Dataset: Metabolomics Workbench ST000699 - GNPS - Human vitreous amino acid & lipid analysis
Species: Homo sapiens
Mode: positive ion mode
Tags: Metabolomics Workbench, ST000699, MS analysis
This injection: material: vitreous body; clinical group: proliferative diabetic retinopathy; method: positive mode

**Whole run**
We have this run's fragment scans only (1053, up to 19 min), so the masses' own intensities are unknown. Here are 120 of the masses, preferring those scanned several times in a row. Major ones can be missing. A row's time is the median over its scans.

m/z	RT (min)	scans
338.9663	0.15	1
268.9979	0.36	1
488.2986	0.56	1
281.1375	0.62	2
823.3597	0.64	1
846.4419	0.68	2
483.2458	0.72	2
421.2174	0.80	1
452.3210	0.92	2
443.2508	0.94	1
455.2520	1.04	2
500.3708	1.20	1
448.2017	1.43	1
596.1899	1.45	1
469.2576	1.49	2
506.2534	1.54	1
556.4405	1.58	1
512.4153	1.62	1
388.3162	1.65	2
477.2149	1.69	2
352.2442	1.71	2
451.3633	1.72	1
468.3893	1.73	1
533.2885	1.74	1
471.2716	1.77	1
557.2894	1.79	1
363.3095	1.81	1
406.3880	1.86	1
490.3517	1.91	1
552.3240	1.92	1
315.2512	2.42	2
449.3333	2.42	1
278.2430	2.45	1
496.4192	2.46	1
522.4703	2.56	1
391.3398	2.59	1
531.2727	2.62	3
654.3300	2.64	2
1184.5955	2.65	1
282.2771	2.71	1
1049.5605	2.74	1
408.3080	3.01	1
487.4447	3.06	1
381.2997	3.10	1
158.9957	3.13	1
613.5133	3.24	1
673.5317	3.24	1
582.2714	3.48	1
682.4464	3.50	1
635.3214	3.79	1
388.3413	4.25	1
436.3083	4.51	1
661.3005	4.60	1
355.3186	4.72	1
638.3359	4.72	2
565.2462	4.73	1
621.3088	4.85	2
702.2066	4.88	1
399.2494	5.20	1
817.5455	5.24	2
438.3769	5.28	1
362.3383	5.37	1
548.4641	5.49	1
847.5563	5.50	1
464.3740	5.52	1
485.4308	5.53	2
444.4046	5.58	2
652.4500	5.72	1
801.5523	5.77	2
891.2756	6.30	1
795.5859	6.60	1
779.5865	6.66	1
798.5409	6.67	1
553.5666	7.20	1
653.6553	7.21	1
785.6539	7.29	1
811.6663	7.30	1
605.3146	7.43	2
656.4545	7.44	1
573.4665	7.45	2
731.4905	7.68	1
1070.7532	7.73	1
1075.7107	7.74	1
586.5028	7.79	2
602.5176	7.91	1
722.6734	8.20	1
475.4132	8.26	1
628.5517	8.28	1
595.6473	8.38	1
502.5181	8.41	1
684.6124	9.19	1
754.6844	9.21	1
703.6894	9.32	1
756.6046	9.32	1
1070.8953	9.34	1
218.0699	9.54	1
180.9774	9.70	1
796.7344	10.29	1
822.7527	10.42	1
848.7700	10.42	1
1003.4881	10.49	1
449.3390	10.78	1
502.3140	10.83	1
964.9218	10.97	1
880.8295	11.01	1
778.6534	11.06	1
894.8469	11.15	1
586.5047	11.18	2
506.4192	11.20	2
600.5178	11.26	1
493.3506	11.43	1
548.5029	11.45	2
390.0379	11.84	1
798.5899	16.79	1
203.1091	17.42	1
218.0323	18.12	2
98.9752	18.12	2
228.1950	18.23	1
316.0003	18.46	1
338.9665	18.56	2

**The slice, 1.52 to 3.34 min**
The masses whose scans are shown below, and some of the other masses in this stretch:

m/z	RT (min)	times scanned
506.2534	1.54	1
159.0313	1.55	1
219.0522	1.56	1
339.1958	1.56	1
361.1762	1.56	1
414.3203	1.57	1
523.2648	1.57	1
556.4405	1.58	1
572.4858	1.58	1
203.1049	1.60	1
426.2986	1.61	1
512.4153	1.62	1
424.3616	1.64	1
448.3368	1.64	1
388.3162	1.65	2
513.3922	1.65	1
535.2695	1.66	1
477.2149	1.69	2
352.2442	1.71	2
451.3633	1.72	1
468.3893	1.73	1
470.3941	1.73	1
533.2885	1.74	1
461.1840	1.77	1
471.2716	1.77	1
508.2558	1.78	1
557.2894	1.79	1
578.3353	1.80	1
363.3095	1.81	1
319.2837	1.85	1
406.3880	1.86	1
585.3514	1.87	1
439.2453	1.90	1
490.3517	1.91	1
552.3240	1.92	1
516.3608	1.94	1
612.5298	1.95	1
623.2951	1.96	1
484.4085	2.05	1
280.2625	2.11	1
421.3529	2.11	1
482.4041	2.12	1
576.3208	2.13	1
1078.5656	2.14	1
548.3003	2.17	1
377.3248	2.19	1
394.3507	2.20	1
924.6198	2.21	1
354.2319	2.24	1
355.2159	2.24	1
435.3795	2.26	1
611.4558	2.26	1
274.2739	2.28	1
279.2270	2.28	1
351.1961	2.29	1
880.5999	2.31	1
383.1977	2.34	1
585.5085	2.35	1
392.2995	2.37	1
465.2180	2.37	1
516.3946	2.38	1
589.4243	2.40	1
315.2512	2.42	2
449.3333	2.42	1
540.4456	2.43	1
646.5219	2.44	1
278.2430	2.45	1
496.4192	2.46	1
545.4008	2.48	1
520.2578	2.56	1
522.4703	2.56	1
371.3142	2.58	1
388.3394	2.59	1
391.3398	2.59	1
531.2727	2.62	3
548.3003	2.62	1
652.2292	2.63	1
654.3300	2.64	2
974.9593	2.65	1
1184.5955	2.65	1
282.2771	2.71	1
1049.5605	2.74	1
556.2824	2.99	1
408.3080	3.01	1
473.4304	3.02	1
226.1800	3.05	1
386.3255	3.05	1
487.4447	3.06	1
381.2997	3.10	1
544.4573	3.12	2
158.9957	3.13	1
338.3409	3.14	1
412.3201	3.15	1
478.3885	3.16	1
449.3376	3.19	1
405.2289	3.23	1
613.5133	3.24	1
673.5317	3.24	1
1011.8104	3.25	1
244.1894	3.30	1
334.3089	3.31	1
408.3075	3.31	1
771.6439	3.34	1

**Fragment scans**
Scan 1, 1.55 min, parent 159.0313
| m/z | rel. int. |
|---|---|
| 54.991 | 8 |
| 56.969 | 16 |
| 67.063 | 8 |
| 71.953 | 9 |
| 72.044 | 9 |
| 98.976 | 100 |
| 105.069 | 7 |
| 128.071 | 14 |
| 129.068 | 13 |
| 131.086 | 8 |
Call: Likely inorganic or metal-containing ion.

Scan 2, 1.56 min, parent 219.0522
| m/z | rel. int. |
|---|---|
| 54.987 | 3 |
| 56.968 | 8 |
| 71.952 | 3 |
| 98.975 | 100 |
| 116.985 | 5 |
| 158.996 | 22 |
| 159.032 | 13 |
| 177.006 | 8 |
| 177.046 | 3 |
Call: Likely metal adduct ion.

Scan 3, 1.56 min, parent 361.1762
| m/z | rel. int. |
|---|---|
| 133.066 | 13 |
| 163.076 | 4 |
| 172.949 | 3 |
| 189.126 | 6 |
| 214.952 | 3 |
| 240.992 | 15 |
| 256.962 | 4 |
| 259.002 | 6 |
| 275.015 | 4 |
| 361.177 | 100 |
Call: Composition C22H26NaO3+; not identified further. Another ion of the same compound would help confirm this.

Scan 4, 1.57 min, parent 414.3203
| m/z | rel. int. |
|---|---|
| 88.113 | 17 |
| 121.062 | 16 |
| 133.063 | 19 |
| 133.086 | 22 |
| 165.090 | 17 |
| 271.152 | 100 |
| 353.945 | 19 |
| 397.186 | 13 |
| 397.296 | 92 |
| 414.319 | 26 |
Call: Composition C23H44NO5+; not identified further. A better scan would help confirm this.

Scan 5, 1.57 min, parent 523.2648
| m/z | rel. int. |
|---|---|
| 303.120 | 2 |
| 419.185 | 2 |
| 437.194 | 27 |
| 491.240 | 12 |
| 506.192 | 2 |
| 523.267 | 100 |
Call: Ion formula probably C29H40NaO7+.
Peak formulas, by exact mass: 303.120 C15H20NaO5+; 491.240 C28H36NaO6+ loss of CH4O; 523.267 C29H40NaO7+ precursor

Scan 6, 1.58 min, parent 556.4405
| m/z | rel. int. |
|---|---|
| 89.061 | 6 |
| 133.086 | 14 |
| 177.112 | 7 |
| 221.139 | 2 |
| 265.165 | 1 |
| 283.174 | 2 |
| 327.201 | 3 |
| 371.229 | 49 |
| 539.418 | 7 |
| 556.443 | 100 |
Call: [M+NH4]+ of C28H58O9; probably Octaethylene glycol monododecyl ether, CCCCCCCCCCCCOCCOCCOCCOCCOCCOCCOCCOCCO or a near isomer. Class: Organooxygen compounds.
Peak formulas, by exact mass: 89.061 C4H9O2+; 133.086 C6H13O3+; 177.112 C8H17O4+; 221.139 C10H21O5+; 327.201 C14H31O8+; 371.229 C16H35O9+; 539.418 C28H59O9+ loss of NH3; 556.443 C28H62NO9+ precursor

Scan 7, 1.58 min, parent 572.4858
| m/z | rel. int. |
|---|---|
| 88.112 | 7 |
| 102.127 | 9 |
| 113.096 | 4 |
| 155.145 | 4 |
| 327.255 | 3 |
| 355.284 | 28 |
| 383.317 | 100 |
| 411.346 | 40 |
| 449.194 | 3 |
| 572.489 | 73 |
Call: Lipid: TG 30:0 (C33H62O6, [M+NH4]+).
Peak formulas, by exact mass: 88.112 C5H14N+; 102.127 C6H16N+; 355.284 C21H39O4+; 383.317 C23H43O4+; 411.346 C25H47O4+; 572.489 C33H66NO6+ precursor

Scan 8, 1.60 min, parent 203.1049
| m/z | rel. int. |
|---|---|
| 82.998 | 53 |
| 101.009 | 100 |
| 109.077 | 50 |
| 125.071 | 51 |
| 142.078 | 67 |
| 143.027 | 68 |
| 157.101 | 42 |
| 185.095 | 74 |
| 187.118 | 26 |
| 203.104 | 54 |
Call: Ion formula probably C11H16NaO2+. This spectrum alone may not be enough to confirm it. Some main peaks are unassigned, so the spectrum may be mixed.

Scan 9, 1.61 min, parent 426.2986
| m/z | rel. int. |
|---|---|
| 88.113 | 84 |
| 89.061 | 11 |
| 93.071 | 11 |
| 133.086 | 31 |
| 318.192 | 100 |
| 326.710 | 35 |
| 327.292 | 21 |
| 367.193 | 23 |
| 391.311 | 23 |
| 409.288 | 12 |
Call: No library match. No confident formula. Low-mass fragments fit 93.071 C7H9+, 89.061 C4H9O2+, 88.113 C5H14N+.

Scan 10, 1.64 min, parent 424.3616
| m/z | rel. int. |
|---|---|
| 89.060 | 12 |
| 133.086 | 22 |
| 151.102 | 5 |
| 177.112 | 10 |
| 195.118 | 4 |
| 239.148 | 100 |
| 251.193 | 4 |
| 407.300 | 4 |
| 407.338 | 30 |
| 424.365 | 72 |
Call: [M+NH4]+ of C22H46O6; probably Laureth-5, CCCCCCCCCCCCOCCOCCOCCOCCOCCO or a near isomer. Class: Organooxygen compounds.
Peak formulas, by exact mass: 239.148 C10H23O6+; 407.338 C22H47O6+ loss of NH3; 424.365 C22H50NO6+ precursor

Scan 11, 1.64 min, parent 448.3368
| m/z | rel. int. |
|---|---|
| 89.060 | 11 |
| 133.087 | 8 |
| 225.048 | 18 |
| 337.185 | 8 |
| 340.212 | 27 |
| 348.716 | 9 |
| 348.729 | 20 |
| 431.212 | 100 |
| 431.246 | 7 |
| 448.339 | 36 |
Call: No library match. No confident formula. Low-mass fragments fit 133.087 C6H13O3+, 89.060 C4H9O2+.

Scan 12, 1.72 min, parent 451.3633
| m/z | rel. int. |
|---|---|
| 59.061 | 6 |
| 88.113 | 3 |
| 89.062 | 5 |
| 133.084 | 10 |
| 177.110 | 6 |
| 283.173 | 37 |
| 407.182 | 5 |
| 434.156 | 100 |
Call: Composition C24H51O7+; not identified further. Another ion of the same compound would help confirm this.

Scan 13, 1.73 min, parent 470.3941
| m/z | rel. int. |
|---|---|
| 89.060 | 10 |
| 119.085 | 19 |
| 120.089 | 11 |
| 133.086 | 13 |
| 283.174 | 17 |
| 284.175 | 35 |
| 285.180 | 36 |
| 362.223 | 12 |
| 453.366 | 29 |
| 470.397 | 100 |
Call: Ion formula probably C24H54NO7+. The selected precursor is its M+2 isotope peak.

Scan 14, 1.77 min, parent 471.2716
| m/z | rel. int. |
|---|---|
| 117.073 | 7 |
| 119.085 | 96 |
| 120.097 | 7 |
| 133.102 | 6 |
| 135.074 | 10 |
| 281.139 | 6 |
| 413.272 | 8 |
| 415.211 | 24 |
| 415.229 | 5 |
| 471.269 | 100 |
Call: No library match. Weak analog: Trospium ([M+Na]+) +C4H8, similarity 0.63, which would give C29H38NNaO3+. Tentative formulas, best first: C28H39O6+, score 0.29. Mass differences fit C4H8 to 415.211. Low-mass fragments fit 133.102 C10H13+.

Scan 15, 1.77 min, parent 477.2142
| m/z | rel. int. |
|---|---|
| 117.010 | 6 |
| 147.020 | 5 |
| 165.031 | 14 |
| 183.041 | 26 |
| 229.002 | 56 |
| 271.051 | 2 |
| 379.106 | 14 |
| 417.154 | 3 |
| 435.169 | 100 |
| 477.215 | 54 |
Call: Ion formula probably C22H39O7P2+. Class: Benzene and substituted derivatives.
Peak formulas, by exact mass: 147.020 C5H8O3P+; 165.031 C5H10O4P+; 229.002 C5H11O6P2+; 379.106 C15H25O7P2+ loss of C7H14; 435.169 C19H33O7P2+ loss of C3H6; 477.215 C22H39O7P2+ precursor

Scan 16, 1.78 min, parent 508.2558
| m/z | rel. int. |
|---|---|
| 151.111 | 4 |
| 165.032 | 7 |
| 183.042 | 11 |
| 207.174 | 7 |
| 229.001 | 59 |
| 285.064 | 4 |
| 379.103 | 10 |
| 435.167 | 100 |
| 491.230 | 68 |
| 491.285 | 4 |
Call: Ion formula probably C23H44NO7P2+.
Peak formulas, by exact mass: 165.032 C5H10O4P+; 207.174 C14H23O+; 435.167 C19H33O7P2+ loss of C4H11N; 491.230 C23H41O7P2+ loss of NH3

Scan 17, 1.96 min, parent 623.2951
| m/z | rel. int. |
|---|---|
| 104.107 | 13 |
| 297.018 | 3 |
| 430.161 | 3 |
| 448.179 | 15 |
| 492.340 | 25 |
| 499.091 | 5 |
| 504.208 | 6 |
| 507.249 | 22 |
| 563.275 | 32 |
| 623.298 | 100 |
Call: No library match. No confident formula. Mass differences fit C2H4O2 to 563.275. Low-mass fragments fit 104.107 C5H14NO+.

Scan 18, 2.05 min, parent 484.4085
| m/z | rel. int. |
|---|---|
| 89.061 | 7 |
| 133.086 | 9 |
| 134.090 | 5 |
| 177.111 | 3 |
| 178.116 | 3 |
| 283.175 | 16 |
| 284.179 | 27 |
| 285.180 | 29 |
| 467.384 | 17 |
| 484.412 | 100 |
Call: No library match. No confident formula. Mass differences fit NH3 to 467.384. Low-mass fragments fit 89.061 C4H9O2+.

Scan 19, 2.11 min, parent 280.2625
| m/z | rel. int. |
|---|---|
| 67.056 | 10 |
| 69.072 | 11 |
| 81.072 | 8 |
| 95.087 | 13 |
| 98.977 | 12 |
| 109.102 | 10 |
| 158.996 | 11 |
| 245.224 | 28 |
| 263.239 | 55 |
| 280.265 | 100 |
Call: Ion formula probably C18H34NO+. A better scan would help confirm this.

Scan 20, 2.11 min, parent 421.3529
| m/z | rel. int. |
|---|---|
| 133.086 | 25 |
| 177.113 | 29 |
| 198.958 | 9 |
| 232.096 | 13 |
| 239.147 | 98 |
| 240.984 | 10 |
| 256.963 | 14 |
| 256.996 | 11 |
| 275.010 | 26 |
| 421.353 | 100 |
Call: Composition C23H49O6+; not identified further. A better scan would help confirm this.

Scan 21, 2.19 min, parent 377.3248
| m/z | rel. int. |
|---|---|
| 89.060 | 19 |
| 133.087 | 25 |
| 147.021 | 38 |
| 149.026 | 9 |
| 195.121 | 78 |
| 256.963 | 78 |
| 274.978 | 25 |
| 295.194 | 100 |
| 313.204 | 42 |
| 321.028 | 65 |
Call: Ion formula probably C21H45O5+.

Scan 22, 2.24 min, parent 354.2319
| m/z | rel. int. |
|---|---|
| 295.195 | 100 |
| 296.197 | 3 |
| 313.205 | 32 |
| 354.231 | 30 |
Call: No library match. No confident formula.

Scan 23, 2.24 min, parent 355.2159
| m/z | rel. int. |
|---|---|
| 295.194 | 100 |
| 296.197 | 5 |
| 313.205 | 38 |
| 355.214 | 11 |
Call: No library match. Tentative formulas, best first: C17H31N4O2S+, score 0.10. Mass differences fit C2H2O to 313.205, C2H4O2 to 295.194.

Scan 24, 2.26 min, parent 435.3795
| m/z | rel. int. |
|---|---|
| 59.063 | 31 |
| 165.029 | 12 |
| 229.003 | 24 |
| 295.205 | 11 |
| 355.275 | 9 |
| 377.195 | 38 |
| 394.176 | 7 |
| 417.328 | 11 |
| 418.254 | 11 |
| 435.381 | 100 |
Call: Composition C23H51N2O5+; not identified further. Another ion of the same compound would help confirm this.

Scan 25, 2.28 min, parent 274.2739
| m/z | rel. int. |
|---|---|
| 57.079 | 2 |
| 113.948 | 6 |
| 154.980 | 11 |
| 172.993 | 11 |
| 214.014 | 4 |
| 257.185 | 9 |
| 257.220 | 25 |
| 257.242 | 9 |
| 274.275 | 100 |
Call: Ion formula probably C16H36NO2+.

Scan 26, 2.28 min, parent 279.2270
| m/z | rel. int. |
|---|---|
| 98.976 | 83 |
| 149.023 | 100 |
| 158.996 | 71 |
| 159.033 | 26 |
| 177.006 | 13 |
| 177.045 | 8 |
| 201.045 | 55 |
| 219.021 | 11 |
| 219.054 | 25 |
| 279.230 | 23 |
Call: Ion formula probably C16H32NaO2+. Another ion of the same compound would help confirm this. Some main peaks are unassigned, so the spectrum may be mixed.

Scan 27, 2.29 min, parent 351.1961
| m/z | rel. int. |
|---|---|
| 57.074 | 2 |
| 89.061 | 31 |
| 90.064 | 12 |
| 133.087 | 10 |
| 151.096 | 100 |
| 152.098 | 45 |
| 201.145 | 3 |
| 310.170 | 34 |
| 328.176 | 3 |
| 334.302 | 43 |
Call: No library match. No confident formula. Low-mass fragments fit 133.087 C6H13O3+, 89.061 C4H9O2+.

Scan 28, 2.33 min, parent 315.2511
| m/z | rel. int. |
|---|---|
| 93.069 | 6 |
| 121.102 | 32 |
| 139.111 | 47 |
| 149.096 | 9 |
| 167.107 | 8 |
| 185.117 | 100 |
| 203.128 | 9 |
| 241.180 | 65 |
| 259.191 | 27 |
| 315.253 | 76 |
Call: [M+H]+ of Dibutyl sebacate (C18H34O4); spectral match. C(CCC)OC(=O)CCCCCCCCC(=O)OCCCC. Belongs to Lipids and lipid-like molecules > Fatty Acyls.
Peak formulas, by exact mass: 93.069 C7H9+; 121.102 C9H13+; 139.111 C9H15O+; 149.096 C10H13O+; 167.107 C10H15O2+; 185.117 C10H17O3+; 241.180 C14H25O3+ (*C(=O)CCCCCCCCC(=O)OCCCC); 315.253 C18H35O4+ precursor

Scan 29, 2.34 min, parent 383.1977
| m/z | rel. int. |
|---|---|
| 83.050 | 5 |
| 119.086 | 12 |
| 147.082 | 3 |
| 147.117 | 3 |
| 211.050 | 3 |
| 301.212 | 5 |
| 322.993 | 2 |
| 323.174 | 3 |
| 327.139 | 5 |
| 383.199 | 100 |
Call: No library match. No confident formula. Low-mass fragments fit 147.117 C11H15+, 119.086 C9H11+.

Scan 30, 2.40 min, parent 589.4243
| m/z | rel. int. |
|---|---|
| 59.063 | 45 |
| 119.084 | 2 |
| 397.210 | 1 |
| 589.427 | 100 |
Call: Ion formula probably C30H62NaO9+. Another ion of the same compound would help confirm this.

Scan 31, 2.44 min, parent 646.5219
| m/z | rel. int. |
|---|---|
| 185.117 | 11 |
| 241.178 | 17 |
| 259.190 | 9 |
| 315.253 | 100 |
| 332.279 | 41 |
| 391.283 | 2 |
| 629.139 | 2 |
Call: Appears at about the same time as scan 28, and the two masses fit one molecule, C18H34O4, as [M+H]+ there and [2M+NH4]+ here. Tentatively Dibutyl sebacate, CCCCOC(=O)CCCCCCCCC(=O)OCCCC or a related isomer (C18H34O4, [2M+NH4]+). Another ion of the same compound would help confirm this.
Peak formulas, by exact mass: 185.117 C10H17O3+; 259.190 C14H27O4+; 315.253 C18H35O4+; 332.279 C18H38NO4+

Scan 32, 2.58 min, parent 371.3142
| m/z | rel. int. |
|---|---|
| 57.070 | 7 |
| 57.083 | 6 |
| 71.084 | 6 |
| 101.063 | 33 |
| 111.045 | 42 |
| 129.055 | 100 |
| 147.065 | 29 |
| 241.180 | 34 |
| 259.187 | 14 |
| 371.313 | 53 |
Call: [M+H]+ of Di(2-ethylhexyl) adipate (C22H42O4); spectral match. CCCCC(CC)COC(=O)CCCCC(=O)OCC(CC)CCCC. Compound class: Lipids and lipid-like molecules > Fatty Acyls.
Peak formulas, by exact mass: 57.070 C4H9+ (*CCCC); 129.055 C6H9O3+; 147.065 C6H11O4+; 241.180 C14H25O3+ (*C(=O)CCCCC(=O)OCC(CC)CCCC); 371.313 C22H43O4+ precursor

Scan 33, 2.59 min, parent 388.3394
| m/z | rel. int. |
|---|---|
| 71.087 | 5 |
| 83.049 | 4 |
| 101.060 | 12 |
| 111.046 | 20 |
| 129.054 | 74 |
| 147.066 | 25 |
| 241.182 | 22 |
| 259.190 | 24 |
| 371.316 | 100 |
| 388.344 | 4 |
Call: Comes out with scan 32, and the two masses fit one molecule, C22H42O4, as [M+H]+ there and [M+NH4]+ here. [M+NH4]+ of C22H42O4; probably Di(2-ethylhexyl) adipate, CCCCC(CC)COC(=O)CCCCC(=O)OCC(CC)CCCC or a near isomer. Class: Fatty Acyls.
Peak formulas, by exact mass: 101.060 C5H9O2+; 129.054 C6H9O3+; 147.066 C6H11O4+; 259.190 C14H27O4+; 371.316 C22H43O4+ loss of NH3; 388.344 C22H46NO4+ precursor
Ranked candidates for C22H42O4 [M+NH4]+: Di(2-ethylhexyl) adipate, CCCCC(CC)COC(=O)CCCCC(=O)OCC(CC)CCCC: 0.42; Dioctyl adipate, CCCCCCCCOC(=O)CCCCC(=O)OCCCCCCCC: 0.07; something else: 0.51

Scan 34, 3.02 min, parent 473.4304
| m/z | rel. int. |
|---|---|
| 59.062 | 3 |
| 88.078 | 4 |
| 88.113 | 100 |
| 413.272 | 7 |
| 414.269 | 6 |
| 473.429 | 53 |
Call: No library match. Tentative formulas, best first: C27H57N2O4+, score 0.33. Low-mass fragments fit 88.113 C5H14N+.

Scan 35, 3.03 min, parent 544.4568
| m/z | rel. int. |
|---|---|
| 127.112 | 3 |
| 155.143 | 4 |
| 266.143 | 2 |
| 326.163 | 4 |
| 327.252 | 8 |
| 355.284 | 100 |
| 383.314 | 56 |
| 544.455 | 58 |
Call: C31H62NO6+; most likely C31H58O6 as [M+NH4]+. No structure assigned. Class: Glycerolipids.
Peak formulas, by exact mass: 155.143 C10H19O+; 327.252 C19H35O4+; 355.284 C21H39O4+; 383.314 C23H43O4+; 544.455 C31H62NO6+ precursor

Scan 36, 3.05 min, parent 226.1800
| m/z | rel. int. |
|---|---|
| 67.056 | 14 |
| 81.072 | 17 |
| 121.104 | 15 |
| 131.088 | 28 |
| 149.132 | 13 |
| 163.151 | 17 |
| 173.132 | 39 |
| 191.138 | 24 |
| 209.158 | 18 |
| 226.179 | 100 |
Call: Composition C13H24NO2+; not identified further. A better scan would help confirm this.

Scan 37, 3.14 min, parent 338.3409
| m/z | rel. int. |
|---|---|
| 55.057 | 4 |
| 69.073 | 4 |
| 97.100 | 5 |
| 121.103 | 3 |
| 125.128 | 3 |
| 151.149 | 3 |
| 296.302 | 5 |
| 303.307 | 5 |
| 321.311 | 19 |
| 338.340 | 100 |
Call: Composition C22H44NO+; not identified further.

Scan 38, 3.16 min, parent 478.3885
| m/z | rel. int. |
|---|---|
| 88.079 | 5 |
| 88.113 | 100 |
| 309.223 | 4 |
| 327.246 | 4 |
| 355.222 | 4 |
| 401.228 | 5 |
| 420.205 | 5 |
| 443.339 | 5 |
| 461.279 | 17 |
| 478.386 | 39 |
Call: Composition C29H52NO4+; not identified further. A better scan would help confirm this.
Peak formulas, by exact mass: 88.113 C5H14N+; 478.386 C29H52NO4+ precursor

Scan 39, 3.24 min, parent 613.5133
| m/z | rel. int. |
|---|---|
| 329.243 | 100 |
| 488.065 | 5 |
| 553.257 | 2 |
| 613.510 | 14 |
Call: Ion formula probably C35H69N2O6+. Another ion of the same compound would help confirm this.
Peak formulas, by exact mass: 329.243 C17H33N2O4+; 613.510 C35H69N2O6+ precursor

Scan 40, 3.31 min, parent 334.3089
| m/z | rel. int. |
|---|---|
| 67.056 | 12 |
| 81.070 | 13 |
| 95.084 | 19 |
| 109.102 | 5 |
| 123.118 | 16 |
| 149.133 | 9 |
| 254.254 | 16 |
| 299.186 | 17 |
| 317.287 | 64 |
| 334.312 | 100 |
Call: Composition C22H40NO+; not identified further. A better scan would help confirm this.

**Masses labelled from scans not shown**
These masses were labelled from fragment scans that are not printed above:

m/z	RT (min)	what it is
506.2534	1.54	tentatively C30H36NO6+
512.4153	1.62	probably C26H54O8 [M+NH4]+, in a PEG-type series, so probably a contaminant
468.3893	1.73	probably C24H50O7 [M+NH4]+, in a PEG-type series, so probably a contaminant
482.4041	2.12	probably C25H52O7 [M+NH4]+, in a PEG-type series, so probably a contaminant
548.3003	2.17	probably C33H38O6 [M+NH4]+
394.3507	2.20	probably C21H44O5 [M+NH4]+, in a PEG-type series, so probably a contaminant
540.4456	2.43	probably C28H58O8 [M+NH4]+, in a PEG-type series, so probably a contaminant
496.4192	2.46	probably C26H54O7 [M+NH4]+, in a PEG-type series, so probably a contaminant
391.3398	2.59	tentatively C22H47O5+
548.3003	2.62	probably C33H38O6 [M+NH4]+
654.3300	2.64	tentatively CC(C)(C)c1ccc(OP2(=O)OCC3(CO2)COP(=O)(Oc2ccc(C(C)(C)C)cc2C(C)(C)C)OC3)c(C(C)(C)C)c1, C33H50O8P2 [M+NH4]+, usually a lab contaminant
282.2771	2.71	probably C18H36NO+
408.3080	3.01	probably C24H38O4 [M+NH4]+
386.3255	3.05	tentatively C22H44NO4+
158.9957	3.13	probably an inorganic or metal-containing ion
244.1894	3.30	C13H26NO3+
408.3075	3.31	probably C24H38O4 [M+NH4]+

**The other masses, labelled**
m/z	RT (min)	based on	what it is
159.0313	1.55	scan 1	probably an inorganic or metal-containing ion
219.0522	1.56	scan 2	probably a metal adduct ion
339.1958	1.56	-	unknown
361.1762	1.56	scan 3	probably C22H26NaO3+
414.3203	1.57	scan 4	probably C23H44NO5+, in a PEG-type series, so probably a contaminant
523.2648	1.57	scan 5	tentatively C29H40NaO7+
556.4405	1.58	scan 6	likely Octaethylene glycol monododecyl ether or an isomer, C28H58O9 [M+NH4]+, usually a lab contaminant
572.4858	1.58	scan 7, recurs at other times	TG 30:0, C33H62O6 [M+NH4]+ (perhaps background, or a peak's tail)
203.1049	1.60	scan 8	tentatively C11H16NaO2+ (the spectrum may be mixed)
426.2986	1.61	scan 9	unknown
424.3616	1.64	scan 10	likely Laureth-5 or an isomer, C22H46O6 [M+NH4]+, usually a lab contaminant
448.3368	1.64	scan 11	unknown
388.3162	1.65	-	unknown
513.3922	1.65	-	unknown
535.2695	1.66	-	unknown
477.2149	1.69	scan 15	tentatively C22H39O7P2+
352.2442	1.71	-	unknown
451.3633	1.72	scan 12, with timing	probably [M+H]+ of the molecule that gives 468.3893 (C24H50O7), in a PEG-type series, so probably a contaminant
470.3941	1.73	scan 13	perhaps an isotope peak of C24H54NO7+
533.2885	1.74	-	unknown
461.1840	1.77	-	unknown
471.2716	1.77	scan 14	unknown
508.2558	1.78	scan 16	tentatively C23H44NO7P2+
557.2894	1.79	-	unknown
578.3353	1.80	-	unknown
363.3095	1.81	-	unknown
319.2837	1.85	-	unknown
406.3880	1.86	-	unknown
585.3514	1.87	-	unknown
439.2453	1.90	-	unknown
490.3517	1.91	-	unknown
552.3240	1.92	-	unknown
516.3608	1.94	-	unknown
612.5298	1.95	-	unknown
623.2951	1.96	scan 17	unknown
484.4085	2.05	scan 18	unknown
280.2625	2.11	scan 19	tentatively C18H34NO+
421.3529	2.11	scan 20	probably C23H49O6+
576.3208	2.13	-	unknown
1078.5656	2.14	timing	probably [2M+NH4]+ of the molecule that gives 548.3003 (C33H38O6)
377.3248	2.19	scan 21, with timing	probably [M+H]+ of the molecule that gives 394.3507 (C21H44O5), in a PEG-type series, so probably a contaminant
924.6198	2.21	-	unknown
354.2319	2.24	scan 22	unknown
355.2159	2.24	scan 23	unknown
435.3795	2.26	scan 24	probably C23H51N2O5+
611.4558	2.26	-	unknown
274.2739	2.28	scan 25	tentatively C16H36NO2+
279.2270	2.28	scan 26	tentatively C16H32NaO2+ (the spectrum may be mixed)
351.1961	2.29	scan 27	unknown
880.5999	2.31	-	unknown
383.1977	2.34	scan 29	unknown
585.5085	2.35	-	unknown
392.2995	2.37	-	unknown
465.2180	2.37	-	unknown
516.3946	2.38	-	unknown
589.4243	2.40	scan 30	tentatively C30H62NaO9+
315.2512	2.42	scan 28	putatively Dibutyl sebacate, C18H34O4 [M+H]+, usually a lab contaminant
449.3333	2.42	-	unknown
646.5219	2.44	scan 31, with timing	probably [2M+NH4]+ of the molecule that gives 315.2512 (putatively Dibutyl sebacate), usually a lab contaminant
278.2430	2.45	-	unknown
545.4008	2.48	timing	probably [M+Na]+ of the molecule that gives 540.4456 (C28H58O8), in a PEG-type series, so probably a contaminant
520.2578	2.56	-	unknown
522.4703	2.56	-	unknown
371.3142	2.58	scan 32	putatively Di(2-ethylhexyl) adipate, C22H42O4 [M+H]+, usually a lab contaminant
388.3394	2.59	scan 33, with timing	probably [M+NH4]+ of the molecule that gives 371.3142 (putatively Di(2-ethylhexyl) adipate), usually a lab contaminant
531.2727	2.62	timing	probably [M+H]+ of the molecule that gives 548.3003 (C33H38O6)
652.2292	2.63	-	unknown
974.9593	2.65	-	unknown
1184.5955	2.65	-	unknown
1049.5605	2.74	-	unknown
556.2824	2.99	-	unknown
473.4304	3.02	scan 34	unknown
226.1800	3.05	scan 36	probably C13H24NO2+
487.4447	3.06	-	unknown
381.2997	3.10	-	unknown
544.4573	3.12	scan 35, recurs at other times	probably C31H58O6 [M+NH4]+ (perhaps background, or a peak's tail)
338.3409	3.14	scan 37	probably C22H44NO+
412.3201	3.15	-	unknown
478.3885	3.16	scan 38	probably C29H52NO4+
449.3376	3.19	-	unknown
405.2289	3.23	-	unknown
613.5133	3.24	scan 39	tentatively C35H69N2O6+
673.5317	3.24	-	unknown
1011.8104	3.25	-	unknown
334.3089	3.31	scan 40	probably C22H40NO+
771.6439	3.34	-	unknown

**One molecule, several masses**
- At 1.73 min, 2 masses probably come from one molecule, C24H50O7, in a PEG-type series, so probably a contaminant: 468.3893 [M+NH4]+ and 451.3633 [M+H]+.
- At 2.17 min, 2 masses probably come from one molecule, C33H38O6: 548.3003 [M+NH4]+ and 1078.5656 [2M+NH4]+.
- At 2.20 min, 2 masses probably come from one molecule, C21H44O5, in a PEG-type series, so probably a contaminant: 394.3507 [M+NH4]+ and 377.3248 [M+H]+.
- At 2.42 min, 2 masses probably come from one molecule, putatively Dibutyl sebacate (C18H34O4), usually a lab contaminant: 315.2512 [M+H]+ and 646.5219 [2M+NH4]+.
- At 2.43 min, 2 masses probably come from one molecule, C28H58O8, in a PEG-type series, so probably a contaminant: 540.4456 [M+NH4]+ and 545.4008 [M+Na]+.
- At 2.58 min, 2 masses probably come from one molecule, putatively Di(2-ethylhexyl) adipate (C22H42O4), usually a lab contaminant: 371.3142 [M+H]+ and 388.3394 [M+NH4]+.
- At 2.62 min, 2 masses probably come from one molecule, C33H38O6: 548.3003 [M+NH4]+ and 531.2727 [M+H]+.